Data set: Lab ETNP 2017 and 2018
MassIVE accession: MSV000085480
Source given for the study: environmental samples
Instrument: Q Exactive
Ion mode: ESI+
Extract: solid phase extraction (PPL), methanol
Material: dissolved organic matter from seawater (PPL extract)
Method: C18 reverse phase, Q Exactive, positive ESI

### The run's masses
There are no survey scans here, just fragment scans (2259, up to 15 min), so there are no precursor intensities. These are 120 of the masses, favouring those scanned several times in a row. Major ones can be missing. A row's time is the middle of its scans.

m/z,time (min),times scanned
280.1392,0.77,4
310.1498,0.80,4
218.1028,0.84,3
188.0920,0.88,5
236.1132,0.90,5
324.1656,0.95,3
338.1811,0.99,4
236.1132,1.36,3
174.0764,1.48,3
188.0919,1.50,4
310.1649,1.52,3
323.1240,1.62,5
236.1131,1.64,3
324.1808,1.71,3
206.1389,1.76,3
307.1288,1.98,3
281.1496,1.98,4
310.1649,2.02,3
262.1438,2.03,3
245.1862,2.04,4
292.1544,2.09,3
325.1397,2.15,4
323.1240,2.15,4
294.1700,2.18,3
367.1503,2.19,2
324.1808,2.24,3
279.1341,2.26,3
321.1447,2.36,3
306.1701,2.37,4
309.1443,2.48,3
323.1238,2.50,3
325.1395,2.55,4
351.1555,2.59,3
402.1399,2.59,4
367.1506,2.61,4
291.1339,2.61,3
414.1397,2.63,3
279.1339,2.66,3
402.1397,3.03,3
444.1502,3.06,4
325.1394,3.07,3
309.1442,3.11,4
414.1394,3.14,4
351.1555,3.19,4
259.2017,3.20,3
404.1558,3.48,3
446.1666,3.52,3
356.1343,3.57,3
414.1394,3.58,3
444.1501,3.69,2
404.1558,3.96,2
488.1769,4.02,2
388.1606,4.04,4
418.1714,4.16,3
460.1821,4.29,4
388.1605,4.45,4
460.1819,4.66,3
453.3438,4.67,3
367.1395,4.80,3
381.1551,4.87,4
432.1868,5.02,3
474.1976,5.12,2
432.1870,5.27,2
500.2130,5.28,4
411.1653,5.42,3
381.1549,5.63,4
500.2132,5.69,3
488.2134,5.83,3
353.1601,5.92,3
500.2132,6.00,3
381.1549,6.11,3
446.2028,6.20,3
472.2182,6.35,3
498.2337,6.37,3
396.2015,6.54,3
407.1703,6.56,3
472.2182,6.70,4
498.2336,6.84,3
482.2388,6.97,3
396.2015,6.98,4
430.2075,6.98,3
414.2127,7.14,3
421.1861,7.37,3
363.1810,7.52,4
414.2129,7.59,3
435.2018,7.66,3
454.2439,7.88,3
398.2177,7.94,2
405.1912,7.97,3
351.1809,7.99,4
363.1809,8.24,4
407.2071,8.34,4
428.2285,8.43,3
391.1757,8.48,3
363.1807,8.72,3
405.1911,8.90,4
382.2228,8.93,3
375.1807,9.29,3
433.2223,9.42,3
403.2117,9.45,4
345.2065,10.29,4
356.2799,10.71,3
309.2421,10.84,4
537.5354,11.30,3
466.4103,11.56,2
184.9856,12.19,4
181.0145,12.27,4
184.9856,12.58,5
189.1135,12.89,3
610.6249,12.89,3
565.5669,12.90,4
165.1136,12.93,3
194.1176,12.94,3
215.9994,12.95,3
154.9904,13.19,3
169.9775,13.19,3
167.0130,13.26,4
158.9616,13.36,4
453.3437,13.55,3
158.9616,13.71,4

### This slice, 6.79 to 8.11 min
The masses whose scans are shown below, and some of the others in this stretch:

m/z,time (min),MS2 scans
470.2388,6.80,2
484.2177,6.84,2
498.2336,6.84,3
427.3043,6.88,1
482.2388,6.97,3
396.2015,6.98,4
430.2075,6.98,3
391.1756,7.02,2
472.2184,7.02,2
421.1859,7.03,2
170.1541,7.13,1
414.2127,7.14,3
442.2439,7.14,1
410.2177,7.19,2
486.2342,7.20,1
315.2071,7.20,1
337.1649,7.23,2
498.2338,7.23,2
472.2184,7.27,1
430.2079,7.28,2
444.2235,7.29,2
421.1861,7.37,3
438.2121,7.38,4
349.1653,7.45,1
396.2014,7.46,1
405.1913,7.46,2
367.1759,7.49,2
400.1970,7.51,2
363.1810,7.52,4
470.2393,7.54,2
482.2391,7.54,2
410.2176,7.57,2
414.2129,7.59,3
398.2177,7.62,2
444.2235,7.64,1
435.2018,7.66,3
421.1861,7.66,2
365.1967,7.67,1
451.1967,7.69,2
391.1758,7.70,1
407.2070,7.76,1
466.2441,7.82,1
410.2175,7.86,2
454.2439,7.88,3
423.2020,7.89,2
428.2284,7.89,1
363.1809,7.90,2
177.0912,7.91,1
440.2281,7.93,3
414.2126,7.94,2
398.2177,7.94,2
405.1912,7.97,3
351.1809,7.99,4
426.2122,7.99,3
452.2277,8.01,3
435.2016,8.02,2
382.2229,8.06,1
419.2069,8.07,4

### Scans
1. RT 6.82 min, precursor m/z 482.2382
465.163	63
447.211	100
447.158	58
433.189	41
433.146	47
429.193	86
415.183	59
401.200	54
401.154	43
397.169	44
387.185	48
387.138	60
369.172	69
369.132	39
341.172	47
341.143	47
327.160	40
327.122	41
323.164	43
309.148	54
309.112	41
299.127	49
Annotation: Composition C24H36NO9+; not identified further. Some main peaks are unassigned, so the spectrum may be mixed.

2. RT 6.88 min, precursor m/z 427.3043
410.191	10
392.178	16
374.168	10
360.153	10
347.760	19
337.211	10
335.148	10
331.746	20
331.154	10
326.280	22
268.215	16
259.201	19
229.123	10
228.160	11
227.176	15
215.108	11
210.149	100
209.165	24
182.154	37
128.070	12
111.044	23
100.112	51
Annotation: Fragments with one fitting formula: 111.044 C6H7O2+, 100.112 C6H14N+. No formula scored well. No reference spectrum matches.

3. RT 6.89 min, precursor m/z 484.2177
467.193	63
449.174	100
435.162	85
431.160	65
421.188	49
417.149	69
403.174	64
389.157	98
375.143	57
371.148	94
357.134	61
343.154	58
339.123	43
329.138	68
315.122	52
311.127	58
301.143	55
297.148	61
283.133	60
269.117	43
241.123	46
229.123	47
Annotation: C23H34NO10+; most likely C23H30O10 as [M+NH4]+. No structure assigned. Confidence 0.92.
Peaks: 229.123 C15H17O2+ | 241.123 C16H17O2+ | 301.143 C18H21O4+ | 339.123 C20H19O5+ | 343.154 C20H23O5+ | 357.134 C20H21O6+ | 371.148 C21H23O6+ | 375.143 C20H23O7+ | 403.174 C22H27O7+ | 467.193 C23H31O10+ loss of NH3

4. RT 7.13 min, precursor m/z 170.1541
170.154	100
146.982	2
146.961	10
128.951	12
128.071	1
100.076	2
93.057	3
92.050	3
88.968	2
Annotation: Composition C10H20NO+; not identified further. Possibly formed in the source.

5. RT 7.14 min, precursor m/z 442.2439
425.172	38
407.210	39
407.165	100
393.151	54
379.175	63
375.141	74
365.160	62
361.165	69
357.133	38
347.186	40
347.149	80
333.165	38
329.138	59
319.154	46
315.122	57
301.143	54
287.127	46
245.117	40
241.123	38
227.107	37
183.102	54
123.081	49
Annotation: Composition C22H36NO8+; not identified further.

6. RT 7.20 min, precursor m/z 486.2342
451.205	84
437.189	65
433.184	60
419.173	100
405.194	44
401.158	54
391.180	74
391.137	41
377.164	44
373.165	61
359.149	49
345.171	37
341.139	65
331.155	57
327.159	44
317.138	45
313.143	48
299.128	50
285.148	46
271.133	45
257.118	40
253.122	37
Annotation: C23H36NO10+; most likely C23H32O10 as [M+NH4]+. No structure assigned.

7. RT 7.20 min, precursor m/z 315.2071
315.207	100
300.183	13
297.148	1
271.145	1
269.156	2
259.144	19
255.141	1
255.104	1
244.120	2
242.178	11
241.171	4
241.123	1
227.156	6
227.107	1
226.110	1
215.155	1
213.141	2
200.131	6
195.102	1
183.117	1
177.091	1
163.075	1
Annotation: Tentative composition C19H27N2O2+. Confidence 0.52.
Peaks: 163.075 C10H11O2+ | 177.091 C11H13O2+ | 183.117 C14H15+ | 200.131 C13H16N2+• | 215.155 C14H19N2+ | 227.107 C15H15O2+ loss of C4H12N2 | 241.123 C16H17O2+ loss of C3H10N2 | 242.178 C16H22N2+• | 259.144 C15H19N2O2+ loss of C4H8 | 271.145 C16H19N2O2+ loss of C3H8 | 300.183 C18H24N2O2+• | 315.207 C19H27N2O2+ precursor

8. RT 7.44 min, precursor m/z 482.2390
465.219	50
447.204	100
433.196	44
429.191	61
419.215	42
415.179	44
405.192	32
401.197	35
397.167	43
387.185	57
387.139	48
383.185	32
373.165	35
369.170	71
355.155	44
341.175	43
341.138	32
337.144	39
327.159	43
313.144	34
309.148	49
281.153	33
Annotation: Composition C24H36NO9+; not identified further. Confidence 0.98.
Peaks: 337.144 C21H21O4+ | 341.175 C21H25O4+ | 355.155 C21H23O5+ | 369.170 C22H25O5+ | 373.165 C21H25O6+ | 383.185 C23H27O5+ | 397.167 C23H25O6+ | 401.197 C23H29O6+ | 405.192 C22H29O7+ loss of C2H7NO2 | 419.215 C19H33NO9+• | 429.191 C24H29O7+ loss of 2 H2O + NH3 | 447.204 C24H31O8+ loss of H2O + NH3

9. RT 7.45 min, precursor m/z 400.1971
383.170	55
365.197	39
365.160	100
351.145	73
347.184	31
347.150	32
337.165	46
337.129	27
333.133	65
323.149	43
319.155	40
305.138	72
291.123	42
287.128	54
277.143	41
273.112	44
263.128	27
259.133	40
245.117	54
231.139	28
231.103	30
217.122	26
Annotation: C19H30NO8+; most likely C19H26O8 as [M+NH4]+. No structure assigned. Confidence 0.98.
Peaks: 217.122 C14H17O2+ | 231.139 C15H19O2+ | 259.133 C16H19O3+ | 263.128 C15H19O4+ | 273.112 C16H17O4+ | 277.143 C16H21O4+ | 287.128 C17H19O4+ | 291.123 C16H19O5+ | 305.138 C17H21O5+ | 319.155 C18H23O5+ | 323.149 C17H23O6+ loss of C2H7NO2 | 333.133 C18H21O6+ | 337.129 C17H21O7+ | 337.165 C18H25O6+ loss of CH5NO2 | 347.150 C19H23O6+ loss of 2 H2O + NH3 | 351.145 C18H23O7+ | 365.160 C19H25O7+ loss of H2O + NH3 | 383.170 C19H27O8+ loss of NH3

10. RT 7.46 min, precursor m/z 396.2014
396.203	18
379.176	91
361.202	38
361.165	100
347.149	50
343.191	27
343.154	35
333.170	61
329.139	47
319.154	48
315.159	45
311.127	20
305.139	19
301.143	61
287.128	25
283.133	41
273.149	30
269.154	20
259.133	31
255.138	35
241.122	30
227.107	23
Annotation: C20H30NO7+; most likely C20H26O7 as [M+NH4]+. No structure assigned. Confidence 0.99.
Peaks: 255.138 C17H19O2+ | 259.133 C16H19O3+ | 269.154 C18H21O2+ | 273.149 C17H21O3+ | 283.133 C18H19O3+ | 287.128 C17H19O4+ | 301.143 C18H21O4+ | 305.139 C17H21O5+ loss of C3H9NO2 | 311.127 C19H19O4+ | 315.159 C19H23O4+ | 319.154 C18H23O5+ loss of C2H7NO2 | 329.139 C19H21O5+ | 333.170 C19H25O5+ loss of CH5NO2 | 343.154 C20H23O5+ loss of 2 H2O + NH3 | 347.149 C19H23O6+ | 361.165 C20H25O6+ loss of H2O + NH3 | 379.176 C20H27O7+ loss of NH3 | 396.203 C20H30NO7+ precursor

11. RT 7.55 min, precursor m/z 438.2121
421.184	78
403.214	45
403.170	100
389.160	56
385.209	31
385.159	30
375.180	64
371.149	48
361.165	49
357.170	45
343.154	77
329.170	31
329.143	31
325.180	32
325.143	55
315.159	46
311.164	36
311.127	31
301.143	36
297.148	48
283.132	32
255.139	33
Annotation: Composition C22H32NO8+; not identified further. Confidence 1.00. Class: Prenol lipids.
Peaks: 255.139 C17H19O2+ | 297.148 C19H21O3+ | 301.143 C18H21O4+ | 311.127 C19H19O4+ | 311.164 C20H23O3+ | 315.159 C19H23O4+ | 325.143 C20H21O4+ | 325.180 C21H25O3+ | 343.154 C20H23O5+ | 357.170 C21H25O5+ | 361.165 C20H25O6+ loss of C2H7NO2 | 371.149 C21H23O6+ | 375.180 C21H27O6+ loss of CH5NO2 | 385.209 C19H31NO7+• | 389.160 C21H25O7+ | 421.184 C22H29O8+ loss of NH3

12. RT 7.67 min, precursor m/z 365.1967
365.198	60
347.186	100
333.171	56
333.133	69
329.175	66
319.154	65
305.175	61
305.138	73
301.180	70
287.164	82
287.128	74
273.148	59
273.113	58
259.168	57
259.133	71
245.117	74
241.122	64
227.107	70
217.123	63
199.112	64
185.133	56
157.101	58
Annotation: C20H29O6+; most likely C20H28O6 as [M+H]+. No structure assigned. Confidence 0.85.
Peaks: 157.101 C12H13+ | 185.133 C14H17+ | 199.112 C14H15O+ | 217.123 C14H17O2+ | 245.117 C15H17O3+ | 259.133 C16H19O3+ | 259.168 C17H23O2+ | 273.148 C17H21O3+ loss of C3H8O3 | 287.128 C17H19O4+ | 287.164 C18H23O3+ loss of C2H6O3 | 301.180 C19H25O3+ loss of CH2O2 + H2O | 305.138 C17H21O5+ loss of C3H8O | 305.175 C18H25O4+ loss of C2H4O2 | 319.154 C18H23O5+ loss of C2H6O | 329.175 C20H25O4+ loss of 2 H2O | 333.171 C19H25O5+ loss of CH4O | 347.186 C20H27O5+ loss of H2O | 365.198 C20H29O6+ precursor

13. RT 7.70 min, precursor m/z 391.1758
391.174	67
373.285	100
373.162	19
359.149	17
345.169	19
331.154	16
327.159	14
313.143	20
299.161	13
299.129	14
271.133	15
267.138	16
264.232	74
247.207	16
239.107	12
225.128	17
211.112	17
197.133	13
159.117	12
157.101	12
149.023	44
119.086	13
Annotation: C21H27O7+; most likely C21H26O7 as [M+H]+. No structure assigned. A better scan would help confirm this. Confidence 0.85.
Ranked candidates for C21H26O7 [M+H]+: Salvinorin B, COC(=O)C1CC(O)C(=O)C2C1(C)CCC1C(=O)OC(c3ccoc3)CC12C: 0.44 | COC1C(=O)C=C(C)C2CC3OC(=O)CC4C(C)C(=O)C5(O)OCC34C5C21C: 0.05 | C=C1CC23CC1(O)CCC2C12C=COC(O1)C(C)(C(=O)OC)C2C3C(=O)OC: 0.05 | none of these: 0.46
Peaks: 119.086 C9H11+ | 149.023 C8H5O3+ | 157.101 C12H13+ | 159.117 C12H15+ | 197.133 C15H17+ | 211.112 C15H15O+ | 225.128 C16H17O+ | 239.107 C16H15O2+ | 267.138 C18H19O2+ | 271.133 C17H19O3+ | 299.129 C18H19O4+ loss of C3H8O3 | 313.143 C19H21O4+ loss of C2H6O3 | 327.159 C20H23O4+ loss of CH2O2 + H2O | 331.154 C19H23O5+ loss of C2H4O2 | 345.169 C20H25O5+ loss of CH2O2 | 359.149 C20H23O6+ loss of CH4O | 391.174 C21H27O7+ precursor

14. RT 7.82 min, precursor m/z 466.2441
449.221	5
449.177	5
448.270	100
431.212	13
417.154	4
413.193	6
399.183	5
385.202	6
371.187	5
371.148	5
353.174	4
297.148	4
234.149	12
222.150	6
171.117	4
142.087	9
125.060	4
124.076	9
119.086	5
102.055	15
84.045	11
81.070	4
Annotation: C24H36NO8+; most likely C24H32O8 as [M+NH4]+. No structure assigned.

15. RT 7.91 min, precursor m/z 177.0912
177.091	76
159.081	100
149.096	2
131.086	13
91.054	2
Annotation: C11H13O2+; most likely C11H12O2 as [M+H]+. No structure assigned. Confidence 0.72.
Peaks: 131.086 C10H11+ loss of CH2O2 | 159.081 C11H11O+ loss of H2O | 177.091 C11H13O2+ precursor

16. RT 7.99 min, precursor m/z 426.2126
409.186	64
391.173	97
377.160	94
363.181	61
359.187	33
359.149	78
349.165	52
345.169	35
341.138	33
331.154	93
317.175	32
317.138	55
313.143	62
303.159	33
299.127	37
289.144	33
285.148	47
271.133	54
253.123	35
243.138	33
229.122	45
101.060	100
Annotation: C21H32NO8+; most likely C21H28O8 as [M+NH4]+. No structure assigned. Confidence 0.93.
Peaks: 101.060 C5H9O2+ | 229.122 C15H17O2+ | 243.138 C16H19O2+ | 285.148 C18H21O3+ | 289.144 C17H21O4+ | 299.127 C18H19O4+ | 303.159 C18H23O4+ | 313.143 C19H21O4+ | 317.138 C18H21O5+ | 317.175 C19H25O4+ | 331.154 C19H23O5+ | 341.138 C20H21O5+ | 345.169 C20H25O5+ | 349.165 C19H25O6+ loss of C2H7NO2 | 359.149 C20H23O6+ | 363.181 C20H27O6+ loss of CH5NO2 | 377.160 C20H25O7+ | 409.186 C21H29O8+ loss of NH3

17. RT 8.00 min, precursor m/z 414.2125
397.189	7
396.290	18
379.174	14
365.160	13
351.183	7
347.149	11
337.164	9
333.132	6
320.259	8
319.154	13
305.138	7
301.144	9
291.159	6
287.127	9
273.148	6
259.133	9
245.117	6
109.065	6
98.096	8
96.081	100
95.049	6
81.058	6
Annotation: Composition C20H32NO8+; not identified further. Confidence 1.00.
Peaks: 95.049 C6H7O+ | 109.065 C7H9O+ | 273.148 C17H21O3+ | 287.127 C17H19O4+ | 291.159 C17H23O4+ | 301.144 C18H21O4+ | 305.138 C17H21O5+ | 319.154 C18H23O5+ | 333.132 C18H21O6+ | 337.164 C18H25O6+ loss of C2H7NO2 | 347.149 C19H23O6+ | 365.160 C19H25O7+ | 379.174 C20H27O7+ loss of H2O + NH3

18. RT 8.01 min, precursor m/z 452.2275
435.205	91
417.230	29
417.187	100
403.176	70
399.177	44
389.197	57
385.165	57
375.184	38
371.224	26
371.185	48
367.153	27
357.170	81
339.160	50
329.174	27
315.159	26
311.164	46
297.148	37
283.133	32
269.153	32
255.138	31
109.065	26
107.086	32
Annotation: C23H34NO8+; most likely C23H30O8 as [M+NH4]+. No structure assigned. Confidence 0.95. Class: Prenol lipids.
Peaks: 107.086 C8H11+ | 109.065 C7H9O+ | 255.138 C17H19O2+ | 269.153 C18H21O2+ | 311.164 C20H23O3+ | 315.159 C19H23O4+ | 329.174 C20H25O4+ | 339.160 C21H23O4+ | 357.170 C21H25O5+ | 367.153 C22H23O5+ | 371.185 C22H27O5+ | 385.165 C22H25O6+ | 389.197 C22H29O6+ loss of CH5NO2 | 403.176 C22H27O7+

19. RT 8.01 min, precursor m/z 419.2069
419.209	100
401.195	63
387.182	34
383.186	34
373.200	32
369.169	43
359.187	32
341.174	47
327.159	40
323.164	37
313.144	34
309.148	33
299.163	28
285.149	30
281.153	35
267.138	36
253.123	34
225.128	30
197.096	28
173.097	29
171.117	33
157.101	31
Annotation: Composition C23H31O7+; not identified further. Confidence 0.97.
Peaks: 157.101 C12H13+ | 171.117 C13H15+ | 173.097 C12H13O+ | 197.096 C14H13O+ | 225.128 C16H17O+ | 253.123 C17H17O2+ | 267.138 C18H19O2+ | 281.153 C19H21O2+ | 285.149 C18H21O3+ | 299.163 C19H23O3+ | 309.148 C20H21O3+ | 313.144 C19H21O4+ | 323.164 C21H23O3+ | 327.159 C20H23O4+ loss of C3H8O3 | 341.174 C21H25O4+ loss of C2H6O3 | 359.187 C21H27O5+ loss of C2H4O2 | 369.169 C22H25O5+ | 373.200 C22H29O5+ loss of CH2O2 | 383.186 C23H27O5+ loss of 2 H2O | 387.182 C22H27O6+ loss of CH4O | 401.195 C23H29O6+ loss of H2O | 419.209 C23H31O7+ precursor

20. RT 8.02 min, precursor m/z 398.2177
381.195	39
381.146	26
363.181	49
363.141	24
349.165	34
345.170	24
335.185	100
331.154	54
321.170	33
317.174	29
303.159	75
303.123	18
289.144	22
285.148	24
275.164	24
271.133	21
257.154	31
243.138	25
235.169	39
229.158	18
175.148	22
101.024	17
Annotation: C20H32NO7+; most likely C20H28O7 as [M+NH4]+. No structure assigned. Confidence 0.96.
Peaks: 101.024 C4H5O3+ | 175.148 C13H19+ | 229.158 C16H21O+ | 235.169 C15H23O2+ | 257.154 C17H21O2+ | 271.133 C17H19O3+ | 275.164 C17H23O3+ | 285.148 C18H21O3+ | 289.144 C17H21O4+ | 303.123 C17H19O5+ | 303.159 C18H23O4+ | 317.174 C19H25O4+ | 321.170 C18H25O5+ loss of C2H7NO2 | 331.154 C19H23O5+ | 335.185 C19H27O5+ loss of CH5NO2 | 345.170 C20H25O5+ loss of 2 H2O + NH3 | 349.165 C19H25O6+ | 363.181 C20H27O6+ loss of H2O + NH3

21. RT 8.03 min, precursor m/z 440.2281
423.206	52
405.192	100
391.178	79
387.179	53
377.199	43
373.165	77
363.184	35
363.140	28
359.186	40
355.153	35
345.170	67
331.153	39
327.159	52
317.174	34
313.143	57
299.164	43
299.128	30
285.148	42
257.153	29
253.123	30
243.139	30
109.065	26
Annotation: C22H34NO8+; most likely C22H30O8 as [M+NH4]+. No structure assigned. Confidence 0.96.
Peaks: 109.065 C7H9O+ | 243.139 C16H19O2+ | 257.153 C17H21O2+ | 299.164 C19H23O3+ | 313.143 C19H21O4+ | 317.174 C19H25O4+ | 327.159 C20H23O4+ | 331.153 C19H23O5+ | 345.170 C20H25O5+ | 355.153 C21H23O5+ | 359.186 C21H27O5+ | 373.165 C21H25O6+ | 387.179 C22H27O6+ loss of 2 H2O + NH3 | 405.192 C22H29O7+ loss of H2O + NH3

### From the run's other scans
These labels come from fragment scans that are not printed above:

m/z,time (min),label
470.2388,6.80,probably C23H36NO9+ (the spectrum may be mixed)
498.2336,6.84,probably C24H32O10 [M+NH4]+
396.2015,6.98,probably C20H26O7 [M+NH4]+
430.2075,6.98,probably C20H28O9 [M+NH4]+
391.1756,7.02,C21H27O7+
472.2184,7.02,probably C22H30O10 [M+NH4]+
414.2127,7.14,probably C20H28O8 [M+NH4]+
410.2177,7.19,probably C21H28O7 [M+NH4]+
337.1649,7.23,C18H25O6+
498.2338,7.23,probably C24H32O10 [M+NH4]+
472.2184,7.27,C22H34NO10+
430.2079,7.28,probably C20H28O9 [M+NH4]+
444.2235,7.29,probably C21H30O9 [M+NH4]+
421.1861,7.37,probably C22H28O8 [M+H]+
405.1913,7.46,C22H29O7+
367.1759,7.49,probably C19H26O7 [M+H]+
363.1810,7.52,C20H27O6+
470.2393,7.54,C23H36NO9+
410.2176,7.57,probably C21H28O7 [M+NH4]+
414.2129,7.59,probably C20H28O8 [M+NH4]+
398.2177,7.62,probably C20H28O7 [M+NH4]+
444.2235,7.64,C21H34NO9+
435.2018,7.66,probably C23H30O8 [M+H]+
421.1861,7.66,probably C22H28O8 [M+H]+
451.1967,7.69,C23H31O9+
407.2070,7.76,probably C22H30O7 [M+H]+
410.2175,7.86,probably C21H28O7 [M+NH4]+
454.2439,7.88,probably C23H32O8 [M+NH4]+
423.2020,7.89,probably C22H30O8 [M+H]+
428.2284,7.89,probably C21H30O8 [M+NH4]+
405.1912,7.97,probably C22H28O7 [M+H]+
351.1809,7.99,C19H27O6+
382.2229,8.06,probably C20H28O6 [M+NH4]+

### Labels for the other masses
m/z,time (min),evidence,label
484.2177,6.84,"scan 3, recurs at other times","probably C23H30O10 [M+NH4]+ (perhaps background, or a peak's tail)"
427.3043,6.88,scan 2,unknown
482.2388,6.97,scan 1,probably C24H36NO9+ (the spectrum may be mixed)
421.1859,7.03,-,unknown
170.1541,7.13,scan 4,probably C10H20NO+
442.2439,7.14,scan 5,probably C22H36NO8+
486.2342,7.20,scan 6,probably C23H32O10 [M+NH4]+
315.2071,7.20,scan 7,tentatively C19H27N2O2+
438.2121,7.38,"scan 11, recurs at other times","C22H32NO8+ (perhaps background, or a peak's tail)"
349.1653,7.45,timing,probably [M+H-H2O]+ of the molecule that gives 367.1759 (C19H26O7)
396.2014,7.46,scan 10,probably C20H26O7 [M+NH4]+
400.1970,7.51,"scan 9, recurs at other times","probably C19H26O8 [M+NH4]+ (perhaps background, or a peak's tail)"
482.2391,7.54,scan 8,C24H36NO9+
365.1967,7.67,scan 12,probably C20H28O6 [M+H]+
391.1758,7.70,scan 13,probably C21H26O7 [M+H]+
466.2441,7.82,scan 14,probably C24H32O8 [M+NH4]+
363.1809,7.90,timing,probably [M+H-H2O]+ of the molecule that gives 398.2177 (C20H28O7)
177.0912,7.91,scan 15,probably C11H12O2 [M+H]+
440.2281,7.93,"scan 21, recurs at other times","probably C22H30O8 [M+NH4]+ (perhaps background, or a peak's tail)"
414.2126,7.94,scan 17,C20H32NO8+
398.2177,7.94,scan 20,probably C20H28O7 [M+NH4]+
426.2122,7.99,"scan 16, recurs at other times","probably C21H28O8 [M+NH4]+ (perhaps background, or a peak's tail)"
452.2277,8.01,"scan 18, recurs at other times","probably C23H30O8 [M+NH4]+ (perhaps background, or a peak's tail)"
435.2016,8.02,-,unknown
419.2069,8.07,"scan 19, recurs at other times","C23H31O7+ (perhaps background, or a peak's tail)"

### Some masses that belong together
- At 7.49 min, 2 masses probably come from one molecule, C19H26O7: 367.1759 [M+H]+ and 349.1653 [M+H-H2O]+.
- At 7.94 min, 2 masses probably come from one molecule, C20H28O7: 398.2177 [M+NH4]+ and 363.1809 [M+H-H2O]+.